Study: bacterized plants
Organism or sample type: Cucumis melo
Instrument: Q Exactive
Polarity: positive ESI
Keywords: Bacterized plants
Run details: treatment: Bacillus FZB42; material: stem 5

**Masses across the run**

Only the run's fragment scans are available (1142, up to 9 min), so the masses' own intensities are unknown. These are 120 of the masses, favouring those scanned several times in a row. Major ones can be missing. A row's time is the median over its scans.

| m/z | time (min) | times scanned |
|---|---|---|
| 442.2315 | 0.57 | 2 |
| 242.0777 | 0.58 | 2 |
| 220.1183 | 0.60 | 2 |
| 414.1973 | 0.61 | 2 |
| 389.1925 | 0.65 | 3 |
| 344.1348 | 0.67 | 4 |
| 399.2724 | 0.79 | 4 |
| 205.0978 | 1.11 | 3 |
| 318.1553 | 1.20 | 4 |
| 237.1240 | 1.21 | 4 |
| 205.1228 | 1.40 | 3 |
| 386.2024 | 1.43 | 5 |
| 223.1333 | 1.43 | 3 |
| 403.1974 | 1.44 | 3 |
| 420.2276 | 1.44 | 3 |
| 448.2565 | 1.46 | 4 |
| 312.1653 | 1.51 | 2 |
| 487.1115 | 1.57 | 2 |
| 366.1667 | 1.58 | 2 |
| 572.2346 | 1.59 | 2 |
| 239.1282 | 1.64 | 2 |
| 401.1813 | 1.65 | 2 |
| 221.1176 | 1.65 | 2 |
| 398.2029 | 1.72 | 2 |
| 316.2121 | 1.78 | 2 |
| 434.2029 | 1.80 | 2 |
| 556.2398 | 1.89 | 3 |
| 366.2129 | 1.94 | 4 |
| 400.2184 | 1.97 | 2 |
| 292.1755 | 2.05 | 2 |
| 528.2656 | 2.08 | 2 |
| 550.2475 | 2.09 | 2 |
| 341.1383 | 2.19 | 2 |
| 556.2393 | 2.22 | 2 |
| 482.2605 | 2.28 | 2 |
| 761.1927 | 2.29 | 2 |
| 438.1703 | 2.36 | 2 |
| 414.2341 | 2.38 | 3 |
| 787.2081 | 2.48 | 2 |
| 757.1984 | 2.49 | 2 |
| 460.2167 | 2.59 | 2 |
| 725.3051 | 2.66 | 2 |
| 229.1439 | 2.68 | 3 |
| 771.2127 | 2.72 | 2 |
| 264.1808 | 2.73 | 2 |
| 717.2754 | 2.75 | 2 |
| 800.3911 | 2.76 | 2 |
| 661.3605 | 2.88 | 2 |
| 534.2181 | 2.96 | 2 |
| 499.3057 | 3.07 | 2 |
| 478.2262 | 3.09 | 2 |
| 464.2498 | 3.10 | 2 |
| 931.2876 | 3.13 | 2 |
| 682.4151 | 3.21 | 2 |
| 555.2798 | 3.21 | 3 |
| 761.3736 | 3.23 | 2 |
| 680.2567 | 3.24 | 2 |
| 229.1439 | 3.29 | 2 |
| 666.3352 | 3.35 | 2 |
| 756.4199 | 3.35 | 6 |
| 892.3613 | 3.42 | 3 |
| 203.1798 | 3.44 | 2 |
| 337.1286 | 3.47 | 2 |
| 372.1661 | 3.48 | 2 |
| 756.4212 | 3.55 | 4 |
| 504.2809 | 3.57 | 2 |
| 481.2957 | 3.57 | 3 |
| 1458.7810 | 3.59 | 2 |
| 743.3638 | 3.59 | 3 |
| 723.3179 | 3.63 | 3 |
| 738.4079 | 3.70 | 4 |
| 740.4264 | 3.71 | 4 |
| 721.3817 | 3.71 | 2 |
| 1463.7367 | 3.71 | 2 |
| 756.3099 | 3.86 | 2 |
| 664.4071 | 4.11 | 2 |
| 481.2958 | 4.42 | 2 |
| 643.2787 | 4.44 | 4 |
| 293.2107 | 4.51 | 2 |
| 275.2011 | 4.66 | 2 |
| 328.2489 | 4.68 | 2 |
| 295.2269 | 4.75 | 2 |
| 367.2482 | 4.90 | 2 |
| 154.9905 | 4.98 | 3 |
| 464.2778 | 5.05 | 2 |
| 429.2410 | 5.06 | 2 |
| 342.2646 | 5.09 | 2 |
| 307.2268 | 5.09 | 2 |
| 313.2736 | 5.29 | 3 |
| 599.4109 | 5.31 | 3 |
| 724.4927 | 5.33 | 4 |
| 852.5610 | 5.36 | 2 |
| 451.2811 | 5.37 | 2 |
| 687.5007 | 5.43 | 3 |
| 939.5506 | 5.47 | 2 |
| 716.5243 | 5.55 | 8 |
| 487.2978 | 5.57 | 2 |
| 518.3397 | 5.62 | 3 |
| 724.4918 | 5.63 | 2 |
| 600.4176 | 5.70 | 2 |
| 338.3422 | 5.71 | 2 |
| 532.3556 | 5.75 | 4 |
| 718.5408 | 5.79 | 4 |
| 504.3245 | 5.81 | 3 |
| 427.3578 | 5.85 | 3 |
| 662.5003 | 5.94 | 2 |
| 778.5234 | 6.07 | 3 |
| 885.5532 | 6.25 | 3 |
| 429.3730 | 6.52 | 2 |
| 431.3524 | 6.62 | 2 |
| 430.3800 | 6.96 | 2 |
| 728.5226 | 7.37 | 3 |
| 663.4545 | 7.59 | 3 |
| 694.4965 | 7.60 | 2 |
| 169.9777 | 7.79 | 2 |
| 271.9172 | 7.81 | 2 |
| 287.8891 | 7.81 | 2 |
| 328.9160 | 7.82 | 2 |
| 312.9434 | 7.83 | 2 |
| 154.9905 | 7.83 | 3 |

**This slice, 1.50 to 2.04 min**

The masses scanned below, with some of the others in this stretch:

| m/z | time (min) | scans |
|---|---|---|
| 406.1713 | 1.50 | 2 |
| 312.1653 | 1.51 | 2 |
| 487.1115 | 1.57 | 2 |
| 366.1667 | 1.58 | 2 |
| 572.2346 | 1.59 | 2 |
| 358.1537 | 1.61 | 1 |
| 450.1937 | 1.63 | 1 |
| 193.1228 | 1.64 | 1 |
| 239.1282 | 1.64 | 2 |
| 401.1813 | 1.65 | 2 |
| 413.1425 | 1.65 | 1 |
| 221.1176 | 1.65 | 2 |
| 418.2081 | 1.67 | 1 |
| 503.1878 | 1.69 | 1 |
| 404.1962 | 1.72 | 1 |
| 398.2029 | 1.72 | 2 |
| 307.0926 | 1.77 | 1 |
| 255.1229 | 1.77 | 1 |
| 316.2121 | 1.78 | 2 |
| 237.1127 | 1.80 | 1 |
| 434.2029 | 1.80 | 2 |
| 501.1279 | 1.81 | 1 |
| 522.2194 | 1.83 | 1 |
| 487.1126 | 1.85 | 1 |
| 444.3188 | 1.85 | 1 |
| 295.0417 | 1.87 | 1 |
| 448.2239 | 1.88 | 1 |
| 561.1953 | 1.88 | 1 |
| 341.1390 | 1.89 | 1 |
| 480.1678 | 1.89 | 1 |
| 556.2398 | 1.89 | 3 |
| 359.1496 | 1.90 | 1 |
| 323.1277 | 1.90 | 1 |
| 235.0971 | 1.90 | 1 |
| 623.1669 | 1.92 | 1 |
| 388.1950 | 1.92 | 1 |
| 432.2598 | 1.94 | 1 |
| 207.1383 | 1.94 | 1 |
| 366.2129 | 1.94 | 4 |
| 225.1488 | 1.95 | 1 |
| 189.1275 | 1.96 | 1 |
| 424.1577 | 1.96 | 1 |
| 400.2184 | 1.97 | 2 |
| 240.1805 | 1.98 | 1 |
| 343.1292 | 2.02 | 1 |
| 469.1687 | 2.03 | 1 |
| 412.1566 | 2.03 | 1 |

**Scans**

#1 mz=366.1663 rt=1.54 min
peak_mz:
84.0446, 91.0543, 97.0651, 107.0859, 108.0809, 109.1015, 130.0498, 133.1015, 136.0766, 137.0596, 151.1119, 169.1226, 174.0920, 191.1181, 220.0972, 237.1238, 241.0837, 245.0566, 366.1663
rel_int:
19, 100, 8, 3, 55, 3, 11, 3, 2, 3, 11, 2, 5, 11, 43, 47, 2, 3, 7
C17H24N3O6+; most likely C17H23N3O6 as [M+H]+. No structure assigned. Likely class: Carboxylic acids and derivatives.
Candidates for C17H23N3O6 [M+H]+, with the chance of each: 23% NC(CCC(=O)NC(CCC(=O)NCc1ccccc1)C(=O)O)C(=O)O (in silico) | 77% not listed
Peaks: 84.0446 = C4H6NO+ | 91.0543 = C7H7+ | 97.0651 = C6H9O+ | 108.0809 = C7H10N+ | 130.0498 = C5H8NO3+ | 151.1119 = C10H15O+ | 174.0920 = C11H12NO+ (loss of C6H12N2O5) | 191.1181 = C11H15N2O+ (loss of C6H9NO5) | 220.0972 = C12H14NO3+ (loss of C5H10N2O3) | 237.1238 = C12H17N2O3+ (loss of C5H7NO3) | 366.1663 = precursor

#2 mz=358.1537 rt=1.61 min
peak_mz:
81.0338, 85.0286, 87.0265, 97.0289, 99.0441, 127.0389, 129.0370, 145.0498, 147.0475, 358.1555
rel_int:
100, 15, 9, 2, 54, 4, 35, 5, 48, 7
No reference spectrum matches. Formula candidates: C13H28NO8S+ 0.48. Low-mass fragments fit 99.0441 C5H7O2+, 85.0286 C4H5O2+, 81.0338 C5H5O+.

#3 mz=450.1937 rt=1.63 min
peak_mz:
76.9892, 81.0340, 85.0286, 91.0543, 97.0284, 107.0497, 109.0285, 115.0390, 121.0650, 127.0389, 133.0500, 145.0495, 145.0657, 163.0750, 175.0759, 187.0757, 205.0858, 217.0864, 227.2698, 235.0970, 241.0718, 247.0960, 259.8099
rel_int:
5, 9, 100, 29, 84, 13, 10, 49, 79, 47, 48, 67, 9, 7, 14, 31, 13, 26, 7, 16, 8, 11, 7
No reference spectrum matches. Formula candidates: C26H28NO6+ 0.17. Low-mass fragments fit 133.0500 C5H9O4+, 127.0389 C6H7O3+, 121.0650 C8H9O+, 115.0390 C5H7O3+, 109.0285 C6H5O2+, 107.0497 C7H7O+, 97.0284 C5H5O2+, 91.0543 C7H7+, 85.0286 C4H5O2+, 81.0340 C5H5O+. Possible markers: 91.0543 (benzyl or tropylium).

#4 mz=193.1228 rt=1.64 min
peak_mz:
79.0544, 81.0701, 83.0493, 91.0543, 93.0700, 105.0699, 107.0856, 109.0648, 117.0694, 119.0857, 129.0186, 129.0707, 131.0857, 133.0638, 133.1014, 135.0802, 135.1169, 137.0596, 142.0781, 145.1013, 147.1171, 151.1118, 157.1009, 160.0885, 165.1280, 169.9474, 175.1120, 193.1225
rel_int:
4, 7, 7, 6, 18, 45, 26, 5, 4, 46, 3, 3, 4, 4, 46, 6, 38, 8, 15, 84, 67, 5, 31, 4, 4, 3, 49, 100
The ion is C12H17O2+.
Peaks: 79.0544 = C6H7+ (loss of C6H10O2) | 81.0701 = C6H9+ (loss of C6H8O2) | 83.0493 = C5H7O+ (loss of C7H10O) | 91.0543 = C7H7+ (loss of C5H10O2) | 93.0700 = C7H9+ (loss of C5H8O2) | 105.0699 = C8H9+ (loss of C4H8O2) | 107.0856 = C8H11+ (loss of C4H6O2) | 109.0648 = C7H9O+ (loss of C5H8O) | 117.0694 = C9H9+ (loss of C3H8O2) | 119.0857 = C9H11+ (loss of C3H6O2) | 129.0707 = C10H9+ | 131.0857 = C10H11+ (loss of C2H6O2) | 133.1014 = C10H13+ (loss of C2H4O2) | 135.0802 = C9H11O+ (loss of C3H6O) | 135.1169 = C10H15+ (loss of C2H2O2) | 137.0596 = C8H9O2+ (loss of C4H8) | 142.0781 = C11H10+• | 145.1013 = C11H13+ (loss of CH4O2) | 147.1171 = C11H15+ (loss of CH2O2) | 151.1118 = C10H15O+ (loss of C2H2O) | 157.1009 = C12H13+ (loss of 2 H2O) | 165.1280 = C11H17O+ (loss of CO) | 175.1120 = C12H15O+ (loss of H2O) | 193.1225 = precursor

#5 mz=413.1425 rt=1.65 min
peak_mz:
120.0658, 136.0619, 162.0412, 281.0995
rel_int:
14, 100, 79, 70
Neutral formula C15H20N6O8 ([M+H]+); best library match N6-Threonylcarbamoyladenosine, SMILES c1nc2c(NC(=O)NC(C(=O)O)C(C)O)ncnc2n1C1OC(CO)C(O)C1O.
Peaks: 120.0658 = C4H10NO3+ (piece *NC(C(=O)O)C(C)O) | 136.0619 = C5H6N5+ protonated adenine | 162.0412 = C6H4N5O+ | 281.0995 = C10H13N6O4+ (piece *n1cnc2c(NC(=O)NC(C(=O)O)C(C)O)ncnc21)

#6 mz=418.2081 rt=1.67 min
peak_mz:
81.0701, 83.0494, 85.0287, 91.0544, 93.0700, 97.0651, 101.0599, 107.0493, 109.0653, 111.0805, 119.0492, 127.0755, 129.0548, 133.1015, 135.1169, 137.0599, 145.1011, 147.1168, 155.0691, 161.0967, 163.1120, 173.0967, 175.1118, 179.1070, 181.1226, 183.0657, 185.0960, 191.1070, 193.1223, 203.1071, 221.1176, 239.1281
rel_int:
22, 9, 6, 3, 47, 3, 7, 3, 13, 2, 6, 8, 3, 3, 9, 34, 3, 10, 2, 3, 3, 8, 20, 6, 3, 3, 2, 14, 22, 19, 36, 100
C19H32NO9+; most likely C19H28O9 as [M+NH4]+. No structure assigned.
Peaks: 81.0701 = C6H9+ | 83.0494 = C5H7O+ | 85.0287 = C4H5O2+ | 93.0700 = C7H9+ | 101.0599 = C5H9O2+ | 109.0653 = C7H9O+ | 119.0492 = C8H7O+ | 127.0755 = C7H11O2+ | 135.1169 = C10H15+ | 137.0599 = C8H9O2+ | 147.1168 = C11H15+ | 173.0967 = C12H13O+ | 175.1118 = C12H15O+ | 179.1070 = C11H15O2+ | 191.1070 = C12H15O2+ | 193.1223 = C12H17O2+ | 203.1071 = C13H15O2+ | 221.1176 = C13H17O3+ (loss of C6H15NO6) | 239.1281 = C13H19O4+ (loss of C6H13NO5)

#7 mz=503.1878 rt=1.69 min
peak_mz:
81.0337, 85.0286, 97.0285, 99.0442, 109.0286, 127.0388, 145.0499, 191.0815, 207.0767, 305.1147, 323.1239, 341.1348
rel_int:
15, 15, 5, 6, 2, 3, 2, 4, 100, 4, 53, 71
C21H31N2O12+; most likely C21H30N2O12 as [M+H]+. No structure assigned.
Peaks: 81.0337 = C5H5O+ | 85.0286 = C4H5O2+ | 97.0285 = C5H5O2+ | 99.0442 = C5H7O2+ | 207.0767 = C10H11N2O3+ | 323.1239 = C15H19N2O6+ (loss of C6H12O6) | 341.1348 = C15H21N2O7+ (loss of C6H10O5)

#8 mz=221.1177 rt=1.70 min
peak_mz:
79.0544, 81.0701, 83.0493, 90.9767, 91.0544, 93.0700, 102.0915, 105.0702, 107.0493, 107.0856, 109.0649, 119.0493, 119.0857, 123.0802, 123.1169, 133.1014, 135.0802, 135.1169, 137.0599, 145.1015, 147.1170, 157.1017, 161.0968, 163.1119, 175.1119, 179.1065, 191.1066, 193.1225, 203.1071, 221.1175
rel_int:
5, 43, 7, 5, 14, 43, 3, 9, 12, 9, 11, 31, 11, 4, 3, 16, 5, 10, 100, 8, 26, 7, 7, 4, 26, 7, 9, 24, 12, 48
The ion is C13H17O3+.
Peaks: 79.0544 = C6H7+ (loss of C7H10O3) | 81.0701 = C6H9+ (loss of C7H8O3) | 83.0493 = C5H7O+ (loss of C8H10O2) | 91.0544 = C7H7+ (loss of C6H10O3) | 93.0700 = C7H9+ (loss of C6H8O3) | 105.0702 = C8H9+ (loss of C5H8O3) | 107.0493 = C7H7O+ (loss of C6H10O2) | 107.0856 = C8H11+ (loss of C5H6O3) | 109.0649 = C7H9O+ (loss of C6H8O2) | 119.0493 = C8H7O+ (loss of C5H10O2) | 119.0857 = C9H11+ (loss of C4H6O3) | 123.0802 = C8H11O+ (loss of C5H6O2) | 133.1014 = C10H13+ (loss of C3H4O3) | 135.0802 = C9H11O+ (loss of C4H6O2) | 135.1169 = C10H15+ (loss of C3H2O3) | 137.0599 = C8H9O2+ (loss of C5H8O) | 145.1015 = C11H13+ (loss of C2H4O3) | 147.1170 = C11H15+ (loss of C2H2O3) | 157.1017 = C12H13+ (loss of CH2O2 + H2O) | 161.0968 = C11H13O+ (loss of C2H4O2) | 163.1119 = C11H15O+ (loss of C2H2O2) | 175.1119 = C12H15O+ (loss of CH2O2) | 179.1065 = C11H15O2+ (loss of C2H2O) | 191.1066 = C12H15O2+ (loss of CH2O) | 193.1225 = C12H17O2+ (loss of CO) | 203.1071 = C13H15O2+ (loss of H2O) | 221.1175 = precursor

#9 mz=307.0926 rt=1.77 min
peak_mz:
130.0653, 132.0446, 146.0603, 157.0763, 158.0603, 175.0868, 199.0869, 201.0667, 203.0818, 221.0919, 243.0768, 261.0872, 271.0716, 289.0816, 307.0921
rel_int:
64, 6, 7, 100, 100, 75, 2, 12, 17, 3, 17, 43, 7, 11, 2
C14H15N2O6+; most likely C14H14N2O6 as [M+H]+. No structure assigned.
Peaks: 130.0653 = C9H8N+ (loss of C5H7NO6) | 132.0446 = C8H6NO+ (loss of C6H9NO5) | 146.0603 = C9H8NO+ (loss of C5H7NO5) | 157.0763 = C10H9N2+ (loss of C4H6O6) | 158.0603 = C10H8NO+ (loss of C4H7NO5) | 175.0868 = C10H11N2O+ (loss of C4H4O5) | 201.0667 = C11H9N2O2+ (loss of C3H6O4) | 203.0818 = C11H11N2O2+ (loss of C3H4O4) | 243.0768 = C13H11N2O3+ (loss of CH2O2 + H2O) | 261.0872 = C13H13N2O4+ (loss of CH2O2) | 271.0716 = C14H11N2O4+ (loss of 2 H2O) | 289.0816 = C14H13N2O5+ (loss of H2O) | 307.0921 = precursor

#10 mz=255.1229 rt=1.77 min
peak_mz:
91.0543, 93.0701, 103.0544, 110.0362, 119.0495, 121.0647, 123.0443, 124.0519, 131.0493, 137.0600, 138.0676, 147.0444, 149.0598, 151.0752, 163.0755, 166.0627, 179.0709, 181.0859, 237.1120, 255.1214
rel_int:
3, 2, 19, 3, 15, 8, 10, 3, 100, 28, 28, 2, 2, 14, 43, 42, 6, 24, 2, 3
The ion is C13H19O5+.
Peaks: 103.0544 = C8H7+ (loss of C5H12O5) | 119.0495 = C8H7O+ (loss of C5H12O4) | 121.0647 = C8H9O+ (loss of C5H10O4) | 123.0443 = C7H7O2+ (loss of C6H12O3) | 131.0493 = C9H7O+ | 137.0600 = C8H9O2+ (loss of C5H10O3) | 138.0676 = C8H10O2+• | 151.0752 = C9H11O2+ (loss of C4H8O3) | 163.0755 = C10H11O2+ (loss of C3H8O3) | 166.0627 = C9H10O3+• | 179.0709 = C10H11O3+ (loss of C3H8O2) | 181.0859 = C10H13O3+ (loss of C3H6O2) | 255.1214 = precursor

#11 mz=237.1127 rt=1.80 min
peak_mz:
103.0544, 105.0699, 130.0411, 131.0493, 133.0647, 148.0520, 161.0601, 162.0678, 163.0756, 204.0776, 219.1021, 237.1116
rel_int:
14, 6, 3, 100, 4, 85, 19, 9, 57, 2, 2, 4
The ion is C13H17O4+.
Peaks: 103.0544 = C8H7+ (loss of C5H10O4) | 105.0699 = C8H9+ (loss of C5H8O4) | 131.0493 = C9H7O+ (loss of C4H10O3) | 133.0647 = C9H9O+ (loss of C4H8O3) | 148.0520 = C9H8O2+• | 161.0601 = C10H9O2+ (loss of C3H8O2) | 163.0756 = C10H11O2+ (loss of C3H6O2) | 237.1116 = precursor

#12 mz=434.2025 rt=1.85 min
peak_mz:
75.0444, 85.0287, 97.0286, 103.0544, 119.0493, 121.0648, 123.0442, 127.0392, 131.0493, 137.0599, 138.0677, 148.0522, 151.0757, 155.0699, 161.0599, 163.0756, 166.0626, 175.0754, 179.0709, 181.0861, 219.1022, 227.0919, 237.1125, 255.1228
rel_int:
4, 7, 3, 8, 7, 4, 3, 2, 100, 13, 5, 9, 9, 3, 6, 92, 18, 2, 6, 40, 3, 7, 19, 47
[M+NH4]+ of C19H28O10; a weak lead is COc1cc(C=CCO)ccc1OC(CO)COC1OC(CO)C(O)C(O)C1O or something close to it.
Candidates for C19H28O10 [M+NH4]+, with the chance of each: 28% COc1cc(C=CCO)ccc1OC(CO)COC1OC(CO)C(O)C(O)C1O | 13% COc1cc(C=CCOC(CO)COC2OC(CO)C(O)C(O)C2O)ccc1O | 59% not listed
Peaks: 85.0287 = C4H5O2+ | 103.0544 = C8H7+ | 119.0493 = C8H7O+ | 131.0493 = C9H7O+ | 137.0599 = C8H9O2+ | 151.0757 = C9H11O2+ | 161.0599 = C10H9O2+ | 163.0756 = C10H11O2+ | 166.0626 = C9H10O3+• | 179.0709 = C10H11O3+ | 181.0861 = C10H13O3+ | 227.0919 = C11H15O5+ | 237.1125 = C13H17O4+ (loss of C6H15NO6) | 255.1228 = C13H19O5+ (loss of C6H13NO5)

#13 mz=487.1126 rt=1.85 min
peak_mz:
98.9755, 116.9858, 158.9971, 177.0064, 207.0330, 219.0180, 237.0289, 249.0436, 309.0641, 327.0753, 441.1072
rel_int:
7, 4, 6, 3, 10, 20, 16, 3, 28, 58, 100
Reads as metal adduct ion.

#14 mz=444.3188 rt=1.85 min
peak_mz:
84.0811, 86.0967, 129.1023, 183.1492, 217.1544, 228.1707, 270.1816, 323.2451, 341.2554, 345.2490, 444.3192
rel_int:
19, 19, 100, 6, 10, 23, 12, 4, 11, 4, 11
C21H42N5O5+; most likely C21H41N5O5 as [M+H]+. No structure assigned.
Peaks: 84.0811 = C5H10N+ | 86.0967 = C5H12N+ | 129.1023 = C6H13N2O+ | 183.1492 = C10H19N2O+ | 217.1544 = C10H21N2O3+ | 228.1707 = C11H22N3O2+ | 270.1816 = C13H24N3O3+ (loss of C8H18N2O2) | 323.2451 = C17H31N4O2+ (loss of C4H11NO3) | 341.2554 = C17H33N4O3+ (loss of C4H9NO2) | 444.3192 = precursor

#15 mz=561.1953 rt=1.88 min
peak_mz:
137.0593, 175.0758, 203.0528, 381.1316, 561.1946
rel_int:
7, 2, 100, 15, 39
Likely Tanegoside (Not validated), COc1cc(C2OCC(C(OC3OC(CO)C(O)C(O)C3O)c3ccc(O)c(OC)c3)C2CO)ccc1O or a close isomer (C26H34O12, [M+Na]+). Likely class: Lignan glycosides.
Candidates for C26H34O12 [M+Na]+, with the chance of each: 18% Tanegoside (Not validated), COc1cc(C2OCC(C(OC3OC(CO)C(O)C(O)C3O)c3ccc(O)c(OC)c3)C2CO)ccc1O | 82% not listed
Peaks: 137.0593 = C8H9O2+ | 203.0528 = C6H12NaO6+ | 381.1316 = C20H22NaO6+ (loss of C6H12O6) | 561.1946 = precursor

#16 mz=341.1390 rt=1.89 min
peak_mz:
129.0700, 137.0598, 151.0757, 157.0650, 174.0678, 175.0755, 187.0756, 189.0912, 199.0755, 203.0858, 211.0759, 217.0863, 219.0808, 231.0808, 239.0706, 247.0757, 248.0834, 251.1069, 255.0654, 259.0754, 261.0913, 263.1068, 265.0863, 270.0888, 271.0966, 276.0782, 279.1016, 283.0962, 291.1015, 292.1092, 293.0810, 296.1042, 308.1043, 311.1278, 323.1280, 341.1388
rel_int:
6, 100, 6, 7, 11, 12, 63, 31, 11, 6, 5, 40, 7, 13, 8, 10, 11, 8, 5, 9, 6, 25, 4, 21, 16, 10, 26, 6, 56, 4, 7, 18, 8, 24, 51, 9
The ion is C20H21O5+.
Peaks: 129.0700 = C10H9+ | 137.0598 = C8H9O2+ | 151.0757 = C9H11O2+ (loss of C11H10O3) | 157.0650 = C11H9O+ (loss of C9H12O4) | 174.0678 = C11H10O2+• | 175.0755 = C11H11O2+ (loss of C9H10O3) | 187.0756 = C12H11O2+ (loss of C8H10O3) | 189.0912 = C12H13O2+ (loss of C8H8O3) | 199.0755 = C13H11O2+ (loss of C7H10O3) | 203.0858 = C16H11+ (loss of C4H10O5) | 211.0759 = C14H11O2+ (loss of C6H10O3) | 217.0863 = C13H13O3+ (loss of C7H8O2) | 219.0808 = C16H11O+ (loss of C4H10O4) | 231.0808 = C17H11O+ | 239.0706 = C15H11O3+ (loss of C5H10O2) | 247.0757 = C17H11O2+ | 248.0834 = C17H12O2+• | 251.1069 = C17H15O2+ (loss of C3H6O3) | 255.0654 = C15H11O4+ (loss of C5H10O) | 259.0754 = C18H11O2+ | 261.0913 = C18H13O2+ | 263.1068 = C18H15O2+ (loss of C2H6O3) | 265.0863 = C17H13O3+ (loss of C3H8O2) | 270.0888 = C16H14O4+• | 271.0966 = C16H15O4+ (loss of C4H6O) | 276.0782 = C18H12O3+• | 279.1016 = C18H15O3+ (loss of C2H6O2) | 283.0962 = C17H15O4+ (loss of C3H6O) | 291.1015 = C19H15O3+ | 293.0810 = C18H13O4+ | 296.1042 = C18H16O4+• | 311.1278 = C19H19O4+ (loss of CH2O) | 323.1280 = C20H19O4+ (loss of H2O) | 341.1388 = precursor

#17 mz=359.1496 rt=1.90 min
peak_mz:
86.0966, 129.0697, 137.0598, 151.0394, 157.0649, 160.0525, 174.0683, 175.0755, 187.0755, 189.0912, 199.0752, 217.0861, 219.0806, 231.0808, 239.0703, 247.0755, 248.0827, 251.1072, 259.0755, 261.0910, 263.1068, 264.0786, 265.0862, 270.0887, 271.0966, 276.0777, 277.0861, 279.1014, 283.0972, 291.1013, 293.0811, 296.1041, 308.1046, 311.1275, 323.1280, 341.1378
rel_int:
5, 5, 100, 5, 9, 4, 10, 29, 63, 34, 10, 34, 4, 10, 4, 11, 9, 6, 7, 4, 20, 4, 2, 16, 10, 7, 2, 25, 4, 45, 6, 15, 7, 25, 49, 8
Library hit: pinoresinol; C20H22O6; [M+H]+; COc1cc(C2OCC3C(c4ccc(O)c(OC)c4)OCC23)ccc1O.
Peaks: 129.0697 = C10H9+ | 137.0598 = C8H9O2+ | 157.0649 = C11H9O+ | 175.0755 = C11H11O2+ (loss of C9H12O4) | 187.0755 = C12H11O2+ (loss of C8H12O4) | 189.0912 = C12H13O2+ (loss of C8H10O4) | 199.0752 = C13H11O2+ (loss of C7H12O4) | 217.0861 = C13H13O3+ (loss of C7H10O3) | 231.0808 = C17H11O+ | 239.0703 = C15H11O3+ (loss of C5H12O3) | 247.0755 = C17H11O2+ | 251.1072 = C17H15O2+ (loss of C3H8O4) | 259.0755 = C18H11O2+ | 263.1068 = C18H15O2+ | 265.0862 = C17H13O3+ | 270.0887 = C16H14O4+• | 271.0966 = C16H15O4+ (loss of C4H8O2) | 277.0861 = C18H13O3+ | 279.1014 = C18H15O3+ | 283.0972 = C17H15O4+ (loss of C3H8O2) | 291.1013 = C19H15O3+ | 293.0811 = C18H13O4+ | 296.1041 = C18H16O4+• | 311.1275 = C19H19O4+ (loss of CH4O2) | 323.1280 = C20H19O4+ (loss of 2 H2O) | 341.1378 = C20H21O5+ (loss of H2O)

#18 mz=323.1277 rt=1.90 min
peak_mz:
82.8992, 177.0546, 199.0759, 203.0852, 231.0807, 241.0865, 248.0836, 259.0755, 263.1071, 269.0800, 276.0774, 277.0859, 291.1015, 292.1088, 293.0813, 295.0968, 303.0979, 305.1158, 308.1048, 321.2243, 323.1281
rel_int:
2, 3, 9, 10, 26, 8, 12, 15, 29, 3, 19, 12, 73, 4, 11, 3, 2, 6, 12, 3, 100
Comes out with scan 17, and the two masses fit one molecule, C20H22O6, as [M+H]+ there and [M+H-2H2O]+ here. The ion is then C20H19O4+.
Peaks: 199.0759 = C13H11O2+ (loss of C7H8O2) | 203.0852 = C16H11+ (loss of C4H8O4) | 231.0807 = C17H11O+ (loss of C3H8O3) | 241.0865 = C15H13O3+ (loss of C5H6O) | 248.0836 = C17H12O2+• | 259.0755 = C18H11O2+ | 263.1071 = C18H15O2+ (loss of C2H4O2) | 276.0774 = C18H12O3+• | 277.0859 = C18H13O3+ (loss of C2H6O) | 291.1015 = C19H15O3+ (loss of CH4O) | 293.0813 = C18H13O4+ (loss of C2H6) | 295.0968 = C18H15O4+ (loss of C2H4) | 308.1048 = C19H16O4+• | 323.1281 = precursor

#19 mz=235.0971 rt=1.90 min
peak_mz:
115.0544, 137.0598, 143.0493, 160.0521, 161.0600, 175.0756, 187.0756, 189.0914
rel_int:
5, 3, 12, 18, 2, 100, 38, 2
The ion is C13H15O4+.
Candidates for C13H16O5 [M+H-H2O]+, with the chance of each: 11% COc1cc(C2OCC3C(O)OCC23)ccc1O (in silico) | 89% not listed
Peaks: 115.0544 = C9H7+ (loss of C4H8O4) | 143.0493 = C10H7O+ (loss of C3H8O3) | 160.0521 = C10H8O2+• | 175.0756 = C11H11O2+ (loss of C2H4O2) | 187.0756 = C12H11O2+ (loss of CH4O2)

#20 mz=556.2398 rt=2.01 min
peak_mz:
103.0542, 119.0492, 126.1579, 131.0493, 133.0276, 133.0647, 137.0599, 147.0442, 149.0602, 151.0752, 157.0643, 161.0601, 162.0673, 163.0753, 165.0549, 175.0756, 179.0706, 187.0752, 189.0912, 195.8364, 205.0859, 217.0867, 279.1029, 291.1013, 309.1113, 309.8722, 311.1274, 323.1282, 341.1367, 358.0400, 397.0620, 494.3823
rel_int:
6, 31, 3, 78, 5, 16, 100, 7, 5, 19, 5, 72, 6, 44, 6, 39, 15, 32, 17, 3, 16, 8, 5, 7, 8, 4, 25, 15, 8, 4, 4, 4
Comes out with scan 15, and the two masses fit one molecule, C26H34O12, as [M+Na]+ there and [M+NH4]+ here. Without that clue: [M+NH4]+ of C26H34O12; a weak lead is COc1cc(C(OC2OC(CO)C(O)C(O)C2O)C(CO)Oc2ccc(C=CCO)cc2OC)ccc1O or something close to it.
Peaks: 103.0542 = C8H7+ | 119.0492 = C8H7O+ | 131.0493 = C9H7O+ | 133.0276 = C8H5O2+ | 133.0647 = C9H9O+ | 137.0599 = C8H9O2+ | 147.0442 = C9H7O2+ | 149.0602 = C9H9O2+ | 151.0752 = C9H11O2+ | 157.0643 = C11H9O+ | 161.0601 = C10H9O2+ | 163.0753 = C10H11O2+ | 165.0549 = C9H9O3+ | 175.0756 = C11H11O2+ | 179.0706 = C10H11O3+ | 187.0752 = C12H11O2+ | 189.0912 = C12H13O2+ | 205.0859 = C12H13O3+ | 217.0867 = C13H13O3+ | 279.1029 = C18H15O3+ | 291.1013 = C19H15O3+ | 358.0400 = C13H12NO11+ (loss of C13H26O)

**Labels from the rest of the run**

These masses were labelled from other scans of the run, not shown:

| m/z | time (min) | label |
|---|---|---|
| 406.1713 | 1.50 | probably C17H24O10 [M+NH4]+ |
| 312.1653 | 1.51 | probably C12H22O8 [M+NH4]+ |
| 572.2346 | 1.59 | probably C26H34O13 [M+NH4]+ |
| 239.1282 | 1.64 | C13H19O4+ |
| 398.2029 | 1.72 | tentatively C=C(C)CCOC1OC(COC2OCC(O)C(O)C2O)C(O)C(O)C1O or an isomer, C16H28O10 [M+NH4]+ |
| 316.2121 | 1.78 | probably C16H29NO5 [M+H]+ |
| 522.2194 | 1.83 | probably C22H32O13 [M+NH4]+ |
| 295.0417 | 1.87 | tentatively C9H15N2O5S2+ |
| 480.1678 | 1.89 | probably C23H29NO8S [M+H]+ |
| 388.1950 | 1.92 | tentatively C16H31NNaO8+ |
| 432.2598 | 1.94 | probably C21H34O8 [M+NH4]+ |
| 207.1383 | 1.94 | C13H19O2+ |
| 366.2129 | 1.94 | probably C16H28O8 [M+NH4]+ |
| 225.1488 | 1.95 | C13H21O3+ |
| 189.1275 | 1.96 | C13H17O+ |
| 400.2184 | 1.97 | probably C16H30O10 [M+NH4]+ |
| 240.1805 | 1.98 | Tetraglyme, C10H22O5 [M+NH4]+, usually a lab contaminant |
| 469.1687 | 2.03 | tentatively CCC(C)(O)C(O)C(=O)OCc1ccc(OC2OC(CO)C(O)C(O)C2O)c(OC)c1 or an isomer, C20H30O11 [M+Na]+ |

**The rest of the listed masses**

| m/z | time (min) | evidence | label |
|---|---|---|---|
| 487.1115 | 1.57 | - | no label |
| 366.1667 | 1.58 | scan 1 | probably C17H23N3O6 [M+H]+ |
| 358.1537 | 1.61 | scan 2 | no label |
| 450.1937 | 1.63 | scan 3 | no label |
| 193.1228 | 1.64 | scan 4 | C12H17O2+ |
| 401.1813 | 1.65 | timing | probably [M+H]+ of the molecule that gives 418.2081 (C19H28O9) |
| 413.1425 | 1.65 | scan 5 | putatively N6-Threonylcarbamoyladenosine, C15H20N6O8 [M+H]+ |
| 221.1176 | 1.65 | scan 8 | C13H17O3+ |
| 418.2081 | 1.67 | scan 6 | probably C19H28O9 [M+NH4]+ |
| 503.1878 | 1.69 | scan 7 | probably C21H30N2O12 [M+H]+ |
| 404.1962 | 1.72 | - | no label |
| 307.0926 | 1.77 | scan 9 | probably C14H14N2O6 [M+H]+ |
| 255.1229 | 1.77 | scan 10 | C13H19O5+ |
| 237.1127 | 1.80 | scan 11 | C13H17O4+ |
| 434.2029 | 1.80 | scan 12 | tentatively COc1cc(C=CCO)ccc1OC(CO)COC1OC(CO)C(O)C(O)C1O or an isomer, C19H28O10 [M+NH4]+ |
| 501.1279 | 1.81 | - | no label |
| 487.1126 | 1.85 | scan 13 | probably a metal adduct ion |
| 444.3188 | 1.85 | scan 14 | probably C21H41N5O5 [M+H]+ |
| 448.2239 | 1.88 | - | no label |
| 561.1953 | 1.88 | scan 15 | likely Tanegoside (Not validated) or an isomer, C26H34O12 [M+Na]+ |
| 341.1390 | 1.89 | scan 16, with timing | probably [M+H-H2O]+ of the molecule that gives 359.1496 (putatively pinoresinol) |
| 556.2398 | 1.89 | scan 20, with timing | tentatively COc1cc(C(OC2OC(CO)C(O)C(O)C2O)C(CO)Oc2ccc(C=CCO)cc2OC)ccc1O or an isomer, C26H34O12 [M+NH4]+, though it may just be [M+NH4]+ of the molecule that gives 561.1953 (likely Tanegoside (Not validated) or an isomer) |
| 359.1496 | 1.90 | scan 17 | putatively pinoresinol, C20H22O6 [M+H]+ |
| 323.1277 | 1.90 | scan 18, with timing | probably [M+H-2H2O]+ of the molecule that gives 359.1496 (putatively pinoresinol) |
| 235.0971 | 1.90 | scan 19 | C13H15O4+ |
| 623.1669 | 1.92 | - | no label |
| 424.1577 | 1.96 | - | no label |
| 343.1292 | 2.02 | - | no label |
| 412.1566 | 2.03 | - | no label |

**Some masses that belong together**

- At 1.67 min, 2 masses probably come from one molecule, C19H28O9: 418.2081 [M+NH4]+ and 401.1813 [M+H]+.
- At 1.90 min, 3 masses probably come from one molecule, putatively pinoresinol (C20H22O6): 359.1496 [M+H]+, 341.1390 [M+H-H2O]+ and 323.1277 [M+H-2H2O]+.